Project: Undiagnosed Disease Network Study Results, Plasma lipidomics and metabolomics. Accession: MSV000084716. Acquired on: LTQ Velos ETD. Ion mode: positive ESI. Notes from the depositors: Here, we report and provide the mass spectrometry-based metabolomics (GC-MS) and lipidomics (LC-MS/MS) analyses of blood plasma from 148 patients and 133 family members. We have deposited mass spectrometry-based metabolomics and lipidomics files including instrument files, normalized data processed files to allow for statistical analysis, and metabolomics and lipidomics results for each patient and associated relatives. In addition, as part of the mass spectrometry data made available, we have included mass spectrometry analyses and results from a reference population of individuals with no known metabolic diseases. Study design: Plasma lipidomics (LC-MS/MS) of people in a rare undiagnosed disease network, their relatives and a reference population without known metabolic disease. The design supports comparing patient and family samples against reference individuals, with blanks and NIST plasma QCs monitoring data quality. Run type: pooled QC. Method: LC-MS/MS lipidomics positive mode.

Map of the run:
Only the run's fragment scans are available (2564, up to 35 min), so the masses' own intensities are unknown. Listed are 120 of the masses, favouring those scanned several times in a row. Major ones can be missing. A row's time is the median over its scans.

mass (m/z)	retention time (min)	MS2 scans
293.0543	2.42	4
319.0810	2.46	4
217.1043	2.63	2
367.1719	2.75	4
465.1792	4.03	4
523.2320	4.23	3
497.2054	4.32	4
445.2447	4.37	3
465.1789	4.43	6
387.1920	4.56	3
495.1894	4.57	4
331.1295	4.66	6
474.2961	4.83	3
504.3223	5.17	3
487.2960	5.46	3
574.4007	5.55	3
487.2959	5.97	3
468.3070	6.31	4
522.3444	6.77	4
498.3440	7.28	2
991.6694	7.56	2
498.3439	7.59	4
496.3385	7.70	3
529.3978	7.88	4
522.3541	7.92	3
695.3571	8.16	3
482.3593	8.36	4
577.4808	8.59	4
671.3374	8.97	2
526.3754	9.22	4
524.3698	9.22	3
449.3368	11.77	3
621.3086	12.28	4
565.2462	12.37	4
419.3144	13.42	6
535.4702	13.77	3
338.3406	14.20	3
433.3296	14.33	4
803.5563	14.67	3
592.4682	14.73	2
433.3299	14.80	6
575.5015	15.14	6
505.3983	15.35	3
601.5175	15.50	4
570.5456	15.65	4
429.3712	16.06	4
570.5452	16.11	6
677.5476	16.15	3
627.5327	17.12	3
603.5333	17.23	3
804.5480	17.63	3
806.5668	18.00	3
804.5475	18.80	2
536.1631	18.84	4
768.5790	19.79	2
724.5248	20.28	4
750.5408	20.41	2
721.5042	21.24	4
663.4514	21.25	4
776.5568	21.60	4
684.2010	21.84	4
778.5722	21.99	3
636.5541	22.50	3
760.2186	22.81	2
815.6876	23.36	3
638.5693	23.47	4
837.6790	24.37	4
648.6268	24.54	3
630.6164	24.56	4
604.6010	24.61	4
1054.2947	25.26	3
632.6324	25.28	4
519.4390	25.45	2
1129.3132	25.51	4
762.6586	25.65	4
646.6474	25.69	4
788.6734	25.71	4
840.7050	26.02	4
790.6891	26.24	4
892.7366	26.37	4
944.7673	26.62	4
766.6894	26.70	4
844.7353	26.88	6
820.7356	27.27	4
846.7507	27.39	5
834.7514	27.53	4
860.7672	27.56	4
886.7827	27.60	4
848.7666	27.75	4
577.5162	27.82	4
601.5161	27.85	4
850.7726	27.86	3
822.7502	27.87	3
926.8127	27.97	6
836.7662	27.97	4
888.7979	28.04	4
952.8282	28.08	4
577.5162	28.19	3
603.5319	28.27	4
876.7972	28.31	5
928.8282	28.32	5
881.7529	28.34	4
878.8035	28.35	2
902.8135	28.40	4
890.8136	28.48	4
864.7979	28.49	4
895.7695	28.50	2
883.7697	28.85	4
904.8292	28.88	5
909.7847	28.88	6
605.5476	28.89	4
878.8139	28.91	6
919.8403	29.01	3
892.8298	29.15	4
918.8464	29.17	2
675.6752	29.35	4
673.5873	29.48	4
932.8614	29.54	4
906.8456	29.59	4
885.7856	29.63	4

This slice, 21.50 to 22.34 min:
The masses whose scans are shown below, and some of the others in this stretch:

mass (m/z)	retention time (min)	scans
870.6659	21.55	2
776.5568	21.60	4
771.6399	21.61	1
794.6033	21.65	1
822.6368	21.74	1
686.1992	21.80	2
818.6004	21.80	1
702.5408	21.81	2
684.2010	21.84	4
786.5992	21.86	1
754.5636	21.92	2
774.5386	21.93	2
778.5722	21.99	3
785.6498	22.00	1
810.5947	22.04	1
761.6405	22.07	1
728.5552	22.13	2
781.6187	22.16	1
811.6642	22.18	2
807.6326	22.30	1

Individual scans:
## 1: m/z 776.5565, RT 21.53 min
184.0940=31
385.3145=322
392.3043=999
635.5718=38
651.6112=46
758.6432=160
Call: Tentative composition C45H79NO7P+. A better scan would help confirm this. Confidence 0.79.

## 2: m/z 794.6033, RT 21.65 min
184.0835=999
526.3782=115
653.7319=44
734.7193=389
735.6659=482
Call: Tentative composition C46H85NO7P+. A better scan would help confirm this. Much of the strong signal is not assigned to this ion.

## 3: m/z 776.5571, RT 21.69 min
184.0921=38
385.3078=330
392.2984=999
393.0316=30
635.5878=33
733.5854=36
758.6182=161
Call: Tentative composition C45H79NO7P+.

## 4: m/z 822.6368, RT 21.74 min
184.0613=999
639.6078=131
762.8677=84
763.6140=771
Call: Tentative composition C48H89NO7P+. A better scan would help confirm this.

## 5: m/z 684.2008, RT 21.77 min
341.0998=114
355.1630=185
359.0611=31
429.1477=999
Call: Reads as siloxane background ion. A better scan would help confirm this. Confidence 0.93.

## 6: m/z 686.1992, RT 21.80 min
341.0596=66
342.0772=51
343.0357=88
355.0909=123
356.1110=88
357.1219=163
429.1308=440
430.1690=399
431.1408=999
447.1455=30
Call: Reads as siloxane background ion. A better scan would help confirm this. Confidence 0.93.

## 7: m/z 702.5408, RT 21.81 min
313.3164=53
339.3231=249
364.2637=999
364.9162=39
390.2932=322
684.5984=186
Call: The ion is C39H77NO7P+. Confidence 0.93. Class: Glycerophospholipids. A better scan would help confirm this.
Peaks:
  m/z 364.2637 C25H34NO+

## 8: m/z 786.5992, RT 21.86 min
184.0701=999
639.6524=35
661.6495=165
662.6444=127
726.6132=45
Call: The ion is C44H85NO8P+.

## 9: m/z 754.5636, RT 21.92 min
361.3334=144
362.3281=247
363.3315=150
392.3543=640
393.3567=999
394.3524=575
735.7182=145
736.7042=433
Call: Tentative composition C43H79NO7P+. What was isolated is the M+2 isotope of that ion.

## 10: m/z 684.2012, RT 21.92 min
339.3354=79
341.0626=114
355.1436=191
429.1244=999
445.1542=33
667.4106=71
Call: Reads as siloxane background ion. A better scan would help confirm this. Confidence 0.93.

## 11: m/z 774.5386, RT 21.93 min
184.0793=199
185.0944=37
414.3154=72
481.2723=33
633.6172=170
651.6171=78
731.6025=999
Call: Tentative composition C43H78NNaO7P+. A better scan would help confirm this. Much of the strong signal is not assigned to this ion.

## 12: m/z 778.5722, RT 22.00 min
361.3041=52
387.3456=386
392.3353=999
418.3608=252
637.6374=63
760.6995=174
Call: Tentative composition C45H81NO7P+. A better scan would help confirm this.

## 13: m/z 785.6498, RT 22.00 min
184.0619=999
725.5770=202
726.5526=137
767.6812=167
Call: Likely the lipid SM 40:2;O2 (C45H89N2O6P, [M+H]+). Confidence 0.86.
Peaks:
  m/z 184.0619 C11H8N2O+•

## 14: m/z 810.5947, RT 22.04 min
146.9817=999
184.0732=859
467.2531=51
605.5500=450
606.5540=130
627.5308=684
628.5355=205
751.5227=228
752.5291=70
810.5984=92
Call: The ion is C44H86NNaO8P+. A better scan would help confirm this. Confidence 0.91.
Peaks:
  m/z 810.5984 C44H86NNaO8P+ precursor
  m/z 751.5227 C41H77NaO8P+
  m/z 605.5500 C39H73O4+
  m/z 467.2531 C23H41NaO6P+
  m/z 146.9817 C2H5NaO4P+

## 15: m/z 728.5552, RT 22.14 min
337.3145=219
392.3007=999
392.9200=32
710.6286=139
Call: Tentative composition C41H79NO7P+.

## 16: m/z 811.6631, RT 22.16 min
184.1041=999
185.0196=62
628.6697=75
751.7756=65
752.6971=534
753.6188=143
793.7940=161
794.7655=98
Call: The ion is C47H92N2O6P+. A better scan would help confirm this. Much of the strong signal is not assigned to this ion.

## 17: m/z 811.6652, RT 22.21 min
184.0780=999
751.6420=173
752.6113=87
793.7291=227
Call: Tentative composition C47H92N2O6P+. A better scan would help confirm this. Much of the strong signal is not assigned to this ion.

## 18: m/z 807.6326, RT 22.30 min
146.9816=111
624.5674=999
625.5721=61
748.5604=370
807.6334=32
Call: Tentatively the lipid SM 40:2;O2 (C45H89N2O6P, [M+Na]+). Confidence 0.51.
Peaks:
  m/z 807.6334 C45H89N2NaO6P+ precursor
  m/z 748.5604 C42H80NNaO6P+
  m/z 146.9816 C2H5NaO4P+

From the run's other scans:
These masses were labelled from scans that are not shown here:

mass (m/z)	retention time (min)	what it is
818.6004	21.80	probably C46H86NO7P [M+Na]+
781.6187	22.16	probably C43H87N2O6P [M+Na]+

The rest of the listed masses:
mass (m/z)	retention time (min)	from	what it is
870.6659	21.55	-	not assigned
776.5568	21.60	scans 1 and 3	tentatively C45H79NO7P+
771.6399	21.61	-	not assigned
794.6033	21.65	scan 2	tentatively C46H85NO7P+ (the spectrum may be mixed)
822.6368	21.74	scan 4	tentatively C48H89NO7P+
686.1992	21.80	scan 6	probably a siloxane background ion
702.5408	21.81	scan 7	probably C39H77NO7P+
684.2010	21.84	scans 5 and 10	probably a siloxane background ion
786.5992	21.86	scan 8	probably C44H85NO8P+
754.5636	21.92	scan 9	perhaps an isotope peak of C43H79NO7P+
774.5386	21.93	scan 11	tentatively C43H78NNaO7P+ (the spectrum may be mixed)
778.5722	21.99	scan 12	tentatively C45H81NO7P+
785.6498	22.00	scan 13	likely SM 40:2;O2, C45H89N2O6P [M+H]+
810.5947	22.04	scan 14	probably C44H86NNaO8P+
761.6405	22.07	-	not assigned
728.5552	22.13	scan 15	tentatively C41H79NO7P+
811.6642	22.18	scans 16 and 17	probably C47H92N2O6P+ (the spectrum may be mixed)
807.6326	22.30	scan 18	tentatively SM 40:2;O2, C45H89N2O6P [M+Na]+